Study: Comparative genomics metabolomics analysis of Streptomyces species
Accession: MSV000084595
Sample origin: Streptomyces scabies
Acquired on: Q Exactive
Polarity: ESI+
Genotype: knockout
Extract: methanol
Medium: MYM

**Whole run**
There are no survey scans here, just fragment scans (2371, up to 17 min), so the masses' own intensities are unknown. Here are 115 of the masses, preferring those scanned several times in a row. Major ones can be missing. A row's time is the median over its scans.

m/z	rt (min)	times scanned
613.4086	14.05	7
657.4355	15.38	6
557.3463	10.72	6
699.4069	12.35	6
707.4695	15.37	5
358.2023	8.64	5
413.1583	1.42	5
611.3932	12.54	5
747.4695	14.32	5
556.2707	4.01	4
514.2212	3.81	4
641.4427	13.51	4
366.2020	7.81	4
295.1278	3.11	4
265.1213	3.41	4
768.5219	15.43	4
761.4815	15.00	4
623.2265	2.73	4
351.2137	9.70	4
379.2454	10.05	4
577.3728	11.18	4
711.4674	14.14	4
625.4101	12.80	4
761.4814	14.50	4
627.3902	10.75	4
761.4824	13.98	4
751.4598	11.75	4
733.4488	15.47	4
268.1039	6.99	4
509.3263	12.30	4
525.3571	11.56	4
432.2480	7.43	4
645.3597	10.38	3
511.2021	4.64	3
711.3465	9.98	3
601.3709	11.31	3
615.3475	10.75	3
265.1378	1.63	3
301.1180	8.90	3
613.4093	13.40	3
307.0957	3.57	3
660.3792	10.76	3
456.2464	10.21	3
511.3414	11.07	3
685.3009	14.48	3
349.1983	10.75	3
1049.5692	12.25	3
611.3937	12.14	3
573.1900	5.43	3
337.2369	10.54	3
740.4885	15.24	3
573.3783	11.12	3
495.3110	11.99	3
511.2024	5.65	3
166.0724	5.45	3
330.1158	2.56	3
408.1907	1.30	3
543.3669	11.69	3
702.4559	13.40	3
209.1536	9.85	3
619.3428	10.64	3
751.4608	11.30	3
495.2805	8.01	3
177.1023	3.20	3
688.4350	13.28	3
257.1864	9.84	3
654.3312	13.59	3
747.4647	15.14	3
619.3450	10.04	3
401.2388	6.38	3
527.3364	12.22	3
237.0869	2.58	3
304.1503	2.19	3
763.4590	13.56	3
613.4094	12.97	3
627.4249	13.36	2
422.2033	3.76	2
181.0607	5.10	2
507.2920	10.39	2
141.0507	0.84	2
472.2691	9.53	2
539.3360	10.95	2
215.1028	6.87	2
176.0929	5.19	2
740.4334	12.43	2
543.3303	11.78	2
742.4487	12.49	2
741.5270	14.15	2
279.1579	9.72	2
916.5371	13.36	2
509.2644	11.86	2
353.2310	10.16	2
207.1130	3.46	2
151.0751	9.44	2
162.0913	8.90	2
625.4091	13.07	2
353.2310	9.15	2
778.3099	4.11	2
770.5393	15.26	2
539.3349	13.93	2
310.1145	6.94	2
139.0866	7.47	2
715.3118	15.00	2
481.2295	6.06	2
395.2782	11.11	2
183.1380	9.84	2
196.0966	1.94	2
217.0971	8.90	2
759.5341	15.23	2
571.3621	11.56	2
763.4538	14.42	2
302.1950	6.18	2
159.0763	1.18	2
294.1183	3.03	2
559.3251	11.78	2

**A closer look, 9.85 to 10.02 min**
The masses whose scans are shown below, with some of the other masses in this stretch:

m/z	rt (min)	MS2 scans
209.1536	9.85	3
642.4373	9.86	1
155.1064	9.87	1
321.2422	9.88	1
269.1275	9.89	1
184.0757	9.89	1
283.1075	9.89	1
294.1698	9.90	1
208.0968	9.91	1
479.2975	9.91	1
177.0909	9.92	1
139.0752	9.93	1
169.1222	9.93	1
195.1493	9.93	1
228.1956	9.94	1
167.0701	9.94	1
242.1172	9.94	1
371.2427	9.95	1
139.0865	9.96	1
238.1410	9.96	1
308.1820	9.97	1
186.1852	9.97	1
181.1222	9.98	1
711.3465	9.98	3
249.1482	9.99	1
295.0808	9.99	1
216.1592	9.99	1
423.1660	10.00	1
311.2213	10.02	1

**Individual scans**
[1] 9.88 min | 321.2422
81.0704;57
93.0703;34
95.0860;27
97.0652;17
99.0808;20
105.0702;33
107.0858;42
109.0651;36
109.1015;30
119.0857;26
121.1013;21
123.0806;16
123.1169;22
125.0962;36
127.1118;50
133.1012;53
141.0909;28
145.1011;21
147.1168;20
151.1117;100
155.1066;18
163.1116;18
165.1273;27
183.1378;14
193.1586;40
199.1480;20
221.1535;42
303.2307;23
Composition C20H33O3+; not identified further.
Fragment ions:
  81.0704 C6H9+
  93.0703 C7H9+
  95.0860 C7H11+
  97.0652 C6H9O+
  99.0808 C6H11O+
  105.0702 C8H9+
  107.0858 C8H11+
  109.0651 C7H9O+
  109.1015 C8H13+
  119.0857 C9H11+
  121.1013 C9H13+
  123.0806 C8H11O+ (C12H22O2 lost)
  123.1169 C9H15+ (C11H18O3 lost)
  125.0962 C8H13O+ (C12H20O2 lost)
  127.1118 C8H15O+ (C12H18O2 lost)
  133.1012 C10H13+ (C10H20O3 lost)
  141.0909 C8H13O2+ (C12H20O lost)
  145.1011 C11H13+ (C9H20O3 lost)
  147.1168 C11H15+ (C9H18O3 lost)
  151.1117 C10H15O+ (C10H18O2 lost)
  155.1066 C9H15O2+ (C11H18O lost)
  163.1116 C11H15O+ (C9H18O2 lost)
  165.1273 C11H17O+ (C9H16O2 lost)
  183.1378 C11H19O2+ (C9H14O lost)
  193.1586 C13H21O+ (C7H12O2 lost)
  221.1535 C14H21O2+ (C6H12O lost)

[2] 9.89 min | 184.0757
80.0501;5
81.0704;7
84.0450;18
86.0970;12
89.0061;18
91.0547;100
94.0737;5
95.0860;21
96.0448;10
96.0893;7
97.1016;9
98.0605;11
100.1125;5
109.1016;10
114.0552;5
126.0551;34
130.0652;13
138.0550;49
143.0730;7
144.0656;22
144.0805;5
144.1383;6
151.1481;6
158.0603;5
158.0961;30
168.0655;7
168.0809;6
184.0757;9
Ion C12H10NO+, likely [M+H]+ of C12H9NO; structure open. Much of the strong signal is not assigned to this ion.

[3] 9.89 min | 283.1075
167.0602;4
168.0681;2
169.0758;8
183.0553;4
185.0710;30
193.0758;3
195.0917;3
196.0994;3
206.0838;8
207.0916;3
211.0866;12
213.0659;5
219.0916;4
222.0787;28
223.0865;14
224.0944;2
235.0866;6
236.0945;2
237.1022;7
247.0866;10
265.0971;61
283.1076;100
Ion C16H15N2O3+, likely [M+H]+ of C16H14N2O3; structure open. Likely class: Harmala alkaloids.
Structure candidates, most likely first:
  3,4,5-trihydroxy-1-(9H-pyrido[3,4-b]indol-1-yl)pentan-1-one, O=C(CC(O)C(O)CO)c1nccc2c1[nH]c1ccccc12 as [M+H-H2O]+ (0.05)
  O=C(CO)CCC(=O)c1nccc2c1[nH]c1ccccc12 as [M+H]+ (in silico) (0.04)
  OC12COC(Cc3nccc4c3[nH]c3ccccc34)C1O2 as [M+H]+ (0.04)
  other (0.87)
Fragment ions:
  167.0602 C11H7N2+ (C5H8O3 lost)
  169.0758 C11H9N2+ (C5H6O3 lost)
  183.0553 C11H7N2O+ (C5H8O2 lost)
  185.0710 C11H9N2O+ (C5H6O2 lost)
  193.0758 C13H9N2+ (C3H6O3 lost)
  195.0917 C13H11N2+ (C3H4O3 lost)
  206.0838 C14H10N2+•
  207.0916 C14H11N2+ (C2H4O3 lost)
  211.0866 C13H11N2O+ (C3H4O2 lost)
  213.0659 C12H9N2O2+ (C4H6O lost)
  219.0916 C15H11N2+ (CH2O2 + H2O lost)
  222.0787 C14H10N2O+•
  223.0865 C14H11N2O+ (C2H4O2 lost)
  235.0866 C15H11N2O+ (CH4O2 lost)
  237.1022 C15H13N2O+ (CH2O2 lost)
  247.0866 C16H11N2O+ (2 H2O lost)
  265.0971 C16H13N2O2+ (H2O lost)
  283.1076 precursor

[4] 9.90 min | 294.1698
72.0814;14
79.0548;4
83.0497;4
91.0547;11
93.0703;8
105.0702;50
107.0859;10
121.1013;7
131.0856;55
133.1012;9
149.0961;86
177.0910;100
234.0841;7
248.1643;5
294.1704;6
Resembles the [M+H]+ spectrum of C-7-methyl substituted CFA-Ile (CCC(C)C(NC(=O)C1=CC(C)CC2C(=O)CCC12)C(=O)O, m/z 308.1856); the precursor differs by -CH2. Ion C16H24NO4+, neutral C16H23NO4. Likely change: one CH2 fewer (demethylated form or lower homolog).
Fragment ions:
  72.0814 C4H10N+
  79.0548 C6H7+
  83.0497 C5H7O+
  91.0547 C7H7+
  93.0703 C7H9+
  105.0702 C8H9+ (C8H15NO4 lost)
  107.0859 C8H11+ (C8H13NO4 lost)
  121.1013 C9H13+ (C7H11NO4 lost)
  131.0856 C10H11+ (C6H13NO4 lost)
  133.1012 C10H13+ (C6H11NO4 lost)
  149.0961 C10H13O+ (C6H11NO3 lost)
  177.0910 C11H13O2+ (C5H11NO2 lost)
  248.1643 C15H22NO2+ (CH2O2 lost)
  294.1704 precursor

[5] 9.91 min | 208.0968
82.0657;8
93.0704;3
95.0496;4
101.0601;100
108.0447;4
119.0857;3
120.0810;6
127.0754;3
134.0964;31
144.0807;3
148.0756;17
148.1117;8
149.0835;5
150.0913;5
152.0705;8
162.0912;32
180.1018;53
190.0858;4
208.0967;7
Composition C11H14NO3+; not identified further.
Fragment ions:
  82.0657 C5H8N+ (C6H6O3 lost)
  95.0496 C6H7O+ (C5H7NO2 lost)
  101.0601 C5H9O2+ (C6H5NO lost)
  120.0810 C8H10N+ (C3H4O3 lost)
  134.0964 C9H12N+ (C2H2O3 lost)
  148.0756 C9H10NO+ (C2H4O2 lost)
  150.0913 C9H12NO+ (C2H2O2 lost)
  152.0705 C8H10NO2+ (C3H4O lost)
  162.0912 C10H12NO+ (CH2O2 lost)
  180.1018 C10H14NO2+ (CO lost)
  208.0967 precursor

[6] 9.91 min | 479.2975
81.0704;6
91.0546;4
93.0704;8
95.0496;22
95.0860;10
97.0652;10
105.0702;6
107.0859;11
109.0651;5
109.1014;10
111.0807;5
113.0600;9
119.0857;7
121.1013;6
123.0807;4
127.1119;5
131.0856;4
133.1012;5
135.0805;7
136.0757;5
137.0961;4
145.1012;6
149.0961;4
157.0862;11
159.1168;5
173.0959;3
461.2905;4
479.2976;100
Low-mass fragments fit 159.1168 C12H15+, 157.0862 C8H13O3+, 149.0961 C10H13O+, 145.1012 C11H13+, 137.0961 C9H13O+, 136.0757 C8H10NO+, 135.0805 C9H11O+, 133.1012 C10H13+, 131.0856 C10H11+, 127.1119 C8H15O+, 123.0807 C8H11O+, 121.1013 C9H13+, 119.0857 C9H11+, 113.0600 C6H9O2+, 111.0807 C7H11O+, 109.1014 C8H13+, 109.0651 C7H9O+, 107.0859 C8H11+, 105.0702 C8H9+, 97.0652 C6H9O+, 95.0860 C7H11+, 95.0496 C6H7O+, 93.0704 C7H9+, 91.0546 C7H7+, 81.0704 C6H9+. Possible markers: 136.0757 (tyrosine immonium), 91.0546 (benzyl or tropylium). Tentative formulas, best first: C22H43N2O9+, score 0.22. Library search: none.

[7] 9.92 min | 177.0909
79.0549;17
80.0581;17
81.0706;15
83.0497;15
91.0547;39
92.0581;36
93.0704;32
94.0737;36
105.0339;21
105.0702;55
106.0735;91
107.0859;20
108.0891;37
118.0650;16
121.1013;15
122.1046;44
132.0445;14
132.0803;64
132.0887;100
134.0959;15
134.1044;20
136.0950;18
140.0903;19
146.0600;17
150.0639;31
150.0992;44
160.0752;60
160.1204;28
Ion C11H13O2+, likely [M+H]+ of C11H12O2; structure open. Much of the strong signal is not assigned to this ion.

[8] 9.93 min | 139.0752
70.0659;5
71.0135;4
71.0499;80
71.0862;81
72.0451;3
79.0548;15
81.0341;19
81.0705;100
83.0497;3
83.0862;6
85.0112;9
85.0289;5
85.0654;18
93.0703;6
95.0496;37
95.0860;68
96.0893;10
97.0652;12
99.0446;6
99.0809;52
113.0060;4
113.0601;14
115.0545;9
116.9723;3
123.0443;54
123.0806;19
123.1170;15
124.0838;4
Composition C8H11O2+; not identified further.
Fragment ions:
  71.0135 C3H3O2+ (C5H8 lost)
  71.0499 C4H7O+ (C4H4O lost)
  79.0548 C6H7+ (C2H4O2 lost)
  81.0341 C5H5O+ (C3H6O lost)
  81.0705 C6H9+ (C2H2O2 lost)
  83.0862 C6H11+ (C2O2 lost)
  85.0289 C4H5O2+ (C4H6 lost)
  85.0654 C5H9O+ (C3H2O lost)
  93.0703 C7H9+ (CH2O2 lost)
  95.0496 C6H7O+ (C2H4O lost)
  95.0860 C7H11+ (CO2 lost)
  97.0652 C6H9O+ (C2H2O lost)
  99.0446 C5H7O2+ (C3H4 lost)
  113.0601 C6H9O2+ (C2H2 lost)
  123.0443 C7H7O2+ (CH4 lost)

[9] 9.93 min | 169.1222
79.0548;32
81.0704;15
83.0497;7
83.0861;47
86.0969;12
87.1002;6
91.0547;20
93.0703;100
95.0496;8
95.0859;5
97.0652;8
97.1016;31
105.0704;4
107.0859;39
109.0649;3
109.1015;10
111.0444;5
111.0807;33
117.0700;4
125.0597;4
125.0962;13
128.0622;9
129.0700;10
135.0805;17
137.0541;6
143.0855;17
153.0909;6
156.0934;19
Low-mass fragments fit 125.0962 C8H13O+, 111.0807 C7H11O+, 111.0444 C6H7O2+, 109.1015 C8H13+, 107.0859 C8H11+, 97.1016 C7H13+, 97.0652 C6H9O+, 95.0496 C6H7O+, 93.0703 C7H9+, 83.0861 C6H11+, 83.0497 C5H7O+, 81.0704 C6H9+, 79.0548 C6H7+. Formula: undetermined. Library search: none.

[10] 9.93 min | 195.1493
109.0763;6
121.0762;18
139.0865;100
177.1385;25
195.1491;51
Composition C11H19N2O+; not identified further. Likely class: Diazines.
Fragment ions:
  109.0763 C6H9N2+ (C5H10O lost)
  121.0762 C7H9N2+ (C4H10O lost)
  139.0865 C7H11N2O+ (C4H8 lost)
  177.1385 C11H17N2+ (H2O lost)
  195.1491 precursor

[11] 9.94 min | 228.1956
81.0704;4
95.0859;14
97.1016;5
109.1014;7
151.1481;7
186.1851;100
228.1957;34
Ion C13H26NO2+, likely [M+H]+ of C13H25NO2; structure open.
Structure candidates for C13H25NO2 [M+H]+, most likely first:
  N-(9-methyl-8-oxodecyl)acetamide, CC(=O)NCCCCCCCC(=O)C(C)C (0.14)
  N-(10-oxoundecyl)acetamide, CC(=O)CCCCCCCCCNC(C)=O (0.13)
  CCCC(O)CC1CCCC(CC(C)=O)N1 (0.12)
  N-(8-oxoundecyl)acetamide, CCCC(=O)CCCCCCCNC(C)=O (0.04)
  other (0.57)
Fragment ions:
  95.0859 C7H11+ (C6H15NO2 lost)
  97.1016 C7H13+ (C6H13NO2 lost)
  109.1014 C8H13+ (C5H13NO2 lost)
  151.1481 C11H19+ (C2H7NO2 lost)
  186.1851 C11H24NO+ (C2H2O lost)
  228.1957 precursor

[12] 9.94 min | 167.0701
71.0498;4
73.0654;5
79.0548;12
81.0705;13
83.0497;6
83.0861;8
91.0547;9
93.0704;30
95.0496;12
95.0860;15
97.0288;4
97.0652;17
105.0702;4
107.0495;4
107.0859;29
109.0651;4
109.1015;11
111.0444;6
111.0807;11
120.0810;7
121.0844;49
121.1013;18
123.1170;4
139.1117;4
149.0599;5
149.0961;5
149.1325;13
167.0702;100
Precursor loses H2O to 149.0599, C2H2O3 to 93.0704, C3H2O3 to 81.0705. Low-mass fragments fit 111.0807 C7H11O+, 111.0444 C6H7O2+, 109.0651 C7H9O+, 107.0859 C8H11+, 107.0495 C7H7O+, 105.0702 C8H9+, 97.0652 C6H9O+, 97.0288 C5H5O2+, 95.0860 C7H11+, 95.0496 C6H7O+, 93.0704 C7H9+, 91.0547 C7H7+, 83.0861 C6H11+, 83.0497 C5H7O+, 81.0705 C6H9+, 79.0548 C6H7+, 73.0654 C4H9O+, 71.0498 C4H7O+. Possible markers: 91.0547 (benzyl or tropylium). Formula: undetermined. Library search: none.

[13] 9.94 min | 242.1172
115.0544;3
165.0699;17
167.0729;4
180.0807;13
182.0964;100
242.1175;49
Composition C15H16NO2+; not identified further.
Fragment ions:
  165.0699 C13H9+ (C2H7NO2 lost)
  180.0807 C13H10N+ (C2H6O2 lost)
  182.0964 C13H12N+ (C2H4O2 lost)
  242.1175 precursor

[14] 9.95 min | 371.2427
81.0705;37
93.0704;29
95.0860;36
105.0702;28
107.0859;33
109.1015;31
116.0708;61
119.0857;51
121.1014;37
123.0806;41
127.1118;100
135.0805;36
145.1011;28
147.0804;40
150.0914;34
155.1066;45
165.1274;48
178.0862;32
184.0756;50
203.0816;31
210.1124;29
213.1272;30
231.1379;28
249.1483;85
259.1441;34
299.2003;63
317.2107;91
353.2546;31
Precursor loses 3 H2O to 317.2107. Low-mass fragments fit 165.1274 C11H17O+, 155.1066 C9H15O2+, 150.0914 C9H12NO+, 145.1011 C11H13+, 135.0805 C9H11O+, 127.1118 C8H15O+, 123.0806 C8H11O+, 121.1014 C9H13+, 119.0857 C9H11+, 116.0708 C5H10NO2+, 109.1015 C8H13+, 107.0859 C8H11+, 105.0702 C8H9+, 95.0860 C7H11+, 93.0704 C7H9+, 81.0705 C6H9+. Formula: undetermined. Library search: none.

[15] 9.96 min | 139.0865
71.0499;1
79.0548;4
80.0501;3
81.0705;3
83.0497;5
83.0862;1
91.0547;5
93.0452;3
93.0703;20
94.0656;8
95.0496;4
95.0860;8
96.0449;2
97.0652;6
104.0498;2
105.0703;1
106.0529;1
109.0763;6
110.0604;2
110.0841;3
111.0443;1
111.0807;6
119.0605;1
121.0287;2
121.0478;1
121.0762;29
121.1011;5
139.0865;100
Composition C7H11N2O+; not identified further.
Fragment ions:
  71.0499 C4H7O+ (C3H4N2 lost)
  79.0548 C6H7+ (CH4N2O lost)
  80.0501 C5H6N+ (C2H5NO lost)
  81.0705 C6H9+ (CH2N2O lost)
  83.0497 C5H7O+ (C2H4N2 lost)
  93.0452 C5H5N2+ (C2H6O lost)
  94.0656 C6H8N+ (CH3NO lost)
  95.0496 C6H7O+ (CH4N2 lost)
  96.0449 C5H6NO+ (C2H5N lost)
  97.0652 C6H9O+ (CH2N2 lost)
  104.0498 C7H6N+ (H2O + NH3 lost)
  109.0763 C6H9N2+ (CH2O lost)
  110.0604 C6H8NO+ (CH3N lost)
  121.0762 C7H9N2+ (H2O lost)
  139.0865 precursor

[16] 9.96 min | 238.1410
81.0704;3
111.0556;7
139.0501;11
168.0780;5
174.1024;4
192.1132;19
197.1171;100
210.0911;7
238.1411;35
Formula: undetermined. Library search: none.

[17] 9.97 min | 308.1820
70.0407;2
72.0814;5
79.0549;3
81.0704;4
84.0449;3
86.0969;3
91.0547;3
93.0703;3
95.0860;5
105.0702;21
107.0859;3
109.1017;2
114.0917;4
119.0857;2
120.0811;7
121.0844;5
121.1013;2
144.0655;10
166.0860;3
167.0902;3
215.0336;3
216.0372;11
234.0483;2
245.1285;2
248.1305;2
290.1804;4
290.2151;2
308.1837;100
Best ion formula, uncertain: C15H27NNaO4+. This ion alone may not settle the call.
Fragment ions:
  72.0814 C4H10N+
  79.0549 C6H7+
  81.0704 C6H9+
  84.0449 C4H6NO+
  86.0969 C5H12N+
  91.0547 C7H7+
  93.0703 C7H9+
  95.0860 C7H11+
  105.0702 C8H9+
  107.0859 C8H11+
  109.1017 C8H13+ (C7H14NNaO4 lost)
  114.0917 C6H12NO+ (C9H15NaO3 lost)
  119.0857 C9H11+
  120.0811 C8H10N+
  121.1013 C9H13+ (C6H14NNaO4 lost)
  144.0655 C6H10NO3+ (C9H17NaO lost)
  166.0860 C9H12NO2+
  308.1837 precursor

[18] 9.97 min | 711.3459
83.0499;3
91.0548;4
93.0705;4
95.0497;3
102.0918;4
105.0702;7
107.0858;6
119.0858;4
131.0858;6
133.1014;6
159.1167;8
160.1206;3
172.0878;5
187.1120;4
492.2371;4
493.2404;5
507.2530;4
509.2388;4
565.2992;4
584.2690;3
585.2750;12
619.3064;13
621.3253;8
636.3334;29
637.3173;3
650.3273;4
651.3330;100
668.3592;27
Low-mass fragments fit 159.1167 C12H15+, 133.1014 C10H13+, 131.0858 C10H11+, 107.0858 C8H11+, 105.0702 C8H9+. Formula: undetermined. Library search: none.

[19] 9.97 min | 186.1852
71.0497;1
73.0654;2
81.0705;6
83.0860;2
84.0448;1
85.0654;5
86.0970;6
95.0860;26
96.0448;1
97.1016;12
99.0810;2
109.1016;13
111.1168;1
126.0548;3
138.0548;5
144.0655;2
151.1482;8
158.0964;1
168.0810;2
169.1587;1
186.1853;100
Composition C11H24NO+; not identified further.
Fragment ions:
  71.0497 C4H7O+ (C7H17N lost)
  73.0654 C4H9O+ (C7H15N lost)
  81.0705 C6H9+
  83.0860 C6H11+ (C5H13NO lost)
  85.0654 C5H9O+ (C6H15N lost)
  86.0970 C5H12N+ (C6H12O lost)
  95.0860 C7H11+
  97.1016 C7H13+ (C4H11NO lost)
  99.0810 C6H11O+ (C5H13N lost)
  109.1016 C8H13+
  151.1482 C11H19+ (H2O + NH3 lost)
  186.1853 precursor

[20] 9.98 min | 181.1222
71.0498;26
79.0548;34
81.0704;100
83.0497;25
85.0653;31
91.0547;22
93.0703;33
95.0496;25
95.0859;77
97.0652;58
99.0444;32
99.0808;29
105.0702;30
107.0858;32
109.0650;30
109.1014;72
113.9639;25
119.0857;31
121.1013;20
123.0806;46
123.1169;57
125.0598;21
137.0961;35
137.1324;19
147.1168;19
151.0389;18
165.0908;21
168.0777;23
Composition C11H17O2+; not identified further.
Fragment ions:
  71.0498 C4H7O+ (C7H10O lost)
  79.0548 C6H7+ (C5H10O2 lost)
  81.0704 C6H9+ (C5H8O2 lost)
  83.0497 C5H7O+ (C6H10O lost)
  85.0653 C5H9O+ (C6H8O lost)
  91.0547 C7H7+ (C4H10O2 lost)
  93.0703 C7H9+ (C4H8O2 lost)
  95.0496 C6H7O+ (C5H10O lost)
  95.0859 C7H11+ (C4H6O2 lost)
  97.0652 C6H9O+ (C5H8O lost)
  99.0444 C5H7O2+ (C6H10 lost)
  99.0808 C6H11O+ (C5H6O lost)
  105.0702 C8H9+ (C3H8O2 lost)
  107.0858 C8H11+ (C3H6O2 lost)
  109.0650 C7H9O+ (C4H8O lost)
  109.1014 C8H13+ (C3H4O2 lost)
  119.0857 C9H11+ (C2H6O2 lost)
  121.1013 C9H13+ (C2H4O2 lost)
  123.0806 C8H11O+ (C3H6O lost)
  123.1169 C9H15+ (C2H2O2 lost)
  125.0598 C7H9O2+ (C4H8 lost)
  137.0961 C9H13O+ (C2H4O lost)
  137.1324 C10H17+ (CO2 lost)
  165.0908 C10H13O2+ (CH4 lost)

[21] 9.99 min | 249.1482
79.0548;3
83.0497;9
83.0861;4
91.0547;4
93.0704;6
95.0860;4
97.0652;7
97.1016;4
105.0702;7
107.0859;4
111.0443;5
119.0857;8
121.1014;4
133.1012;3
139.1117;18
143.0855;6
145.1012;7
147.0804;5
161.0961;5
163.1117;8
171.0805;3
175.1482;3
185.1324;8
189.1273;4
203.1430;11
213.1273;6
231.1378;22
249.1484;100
Composition C15H21O3+; not identified further.
Fragment ions:
  79.0548 C6H7+ (C9H14O3 lost)
  83.0497 C5H7O+ (C10H14O2 lost)
  83.0861 C6H11+ (C9H10O3 lost)
  91.0547 C7H7+ (C8H14O3 lost)
  93.0704 C7H9+ (C8H12O3 lost)
  95.0860 C7H11+ (C8H10O3 lost)
  97.0652 C6H9O+ (C9H12O2 lost)
  97.1016 C7H13+ (C8H8O3 lost)
  105.0702 C8H9+ (C7H12O3 lost)
  107.0859 C8H11+ (C7H10O3 lost)
  111.0443 C6H7O2+ (C9H14O lost)
  119.0857 C9H11+ (C6H10O3 lost)
  121.1014 C9H13+ (C6H8O3 lost)
  133.1012 C10H13+ (C5H8O3 lost)
  139.1117 C9H15O+ (C6H6O2 lost)
  143.0855 C11H11+ (C4H10O3 lost)
  145.1012 C11H13+ (C4H8O3 lost)
  147.0804 C10H11O+ (C5H10O2 lost)
  161.0961 C11H13O+ (C4H8O2 lost)
  163.1117 C11H15O+ (C4H6O2 lost)
  171.0805 C12H11O+
  175.1482 C13H19+ (C2H2O3 lost)
  185.1324 C14H17+ (CH2O2 + H2O lost)
  189.1273 C13H17O+ (C2H4O2 lost)
  203.1430 C14H19O+ (CH2O2 lost)
  213.1273 C15H17O+ (2 H2O lost)
  231.1378 C15H19O2+ (H2O lost)
  249.1484 precursor

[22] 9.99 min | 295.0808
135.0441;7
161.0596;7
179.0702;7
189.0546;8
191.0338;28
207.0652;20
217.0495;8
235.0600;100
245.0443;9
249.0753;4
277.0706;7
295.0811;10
Ion C14H15O7+, likely [M+H]+ of C14H14O7; structure open. Likely class: Isocoumarins and derivatives.
Structure candidates for C14H14O7 [M+H]+, most likely first:
  Mucorisocoumarin C, COC(=O)C(O)Cc1cc2cc(OC)cc(O)c2c(=O)o1 (0.44)
  other (0.56)
Fragment ions:
  135.0441 C8H7O2+ (C6H8O5 lost)
  161.0596 C10H9O2+ (C4H6O5 lost)
  179.0702 C10H11O3+ (C4H4O4 lost)
  189.0546 C11H9O3+ (C3H6O4 lost)
  191.0338 C10H7O4+ (C4H8O3 lost)
  207.0652 C11H11O4+ (C3H4O3 lost)
  217.0495 C12H9O4+ (C2H6O3 lost)
  235.0600 C12H11O5+ (C2H4O2 lost)
  245.0443 C13H9O5+
  249.0753 C13H13O5+ (CH2O2 lost)
  277.0706 C14H13O6+ (H2O lost)
  295.0811 precursor

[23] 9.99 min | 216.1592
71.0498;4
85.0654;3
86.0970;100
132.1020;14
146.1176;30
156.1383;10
Ion C11H22NO3+, likely [M+H]+ of C11H21NO3; structure open. Likely class: Carboxylic acids and derivatives.
Fragment ions:
  71.0498 C4H7O+ (C7H15NO2 lost)
  86.0970 C5H12N+ (C6H10O3 lost)
  132.1020 C6H14NO2+ (C5H8O lost)
  146.1176 C7H16NO2+ (C4H6O lost)
  156.1383 C9H18NO+ (C2H4O2 lost)

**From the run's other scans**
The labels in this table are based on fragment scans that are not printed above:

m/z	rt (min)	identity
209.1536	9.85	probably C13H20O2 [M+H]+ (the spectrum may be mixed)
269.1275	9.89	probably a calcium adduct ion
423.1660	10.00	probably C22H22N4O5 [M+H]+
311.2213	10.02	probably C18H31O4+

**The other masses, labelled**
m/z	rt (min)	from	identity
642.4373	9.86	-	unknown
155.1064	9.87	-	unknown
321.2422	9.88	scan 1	C20H33O3+
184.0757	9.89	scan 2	probably C12H9NO [M+H]+ (the spectrum may be mixed)
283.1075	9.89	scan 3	probably C16H14N2O3 [M+H]+
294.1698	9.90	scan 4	probably C16H23NO4 [M+H]+
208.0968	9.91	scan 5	C11H14NO3+
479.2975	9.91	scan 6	unknown
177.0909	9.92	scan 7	probably C11H12O2 [M+H]+ (the spectrum may be mixed)
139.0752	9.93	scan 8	C8H11O2+
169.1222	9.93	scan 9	unknown
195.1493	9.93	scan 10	C11H19N2O+
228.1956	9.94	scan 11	probably C13H25NO2 [M+H]+
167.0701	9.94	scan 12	unknown
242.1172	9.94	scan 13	C15H16NO2+
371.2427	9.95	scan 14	unknown
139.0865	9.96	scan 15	C7H11N2O+
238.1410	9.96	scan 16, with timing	probably [M+Na]+ of the molecule that gives 216.1592 (C11H21NO3)
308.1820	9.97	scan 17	tentatively C15H27NNaO4+
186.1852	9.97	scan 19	C11H24NO+
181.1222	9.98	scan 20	C11H17O2+
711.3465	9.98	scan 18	unknown
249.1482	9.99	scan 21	C15H21O3+
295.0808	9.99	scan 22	probably C14H14O7 [M+H]+
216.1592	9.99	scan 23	probably C11H21NO3 [M+H]+

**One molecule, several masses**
- At 9.99 min, 2 masses probably come from one molecule, C11H21NO3: 216.1592 [M+H]+ and 238.1410 [M+Na]+.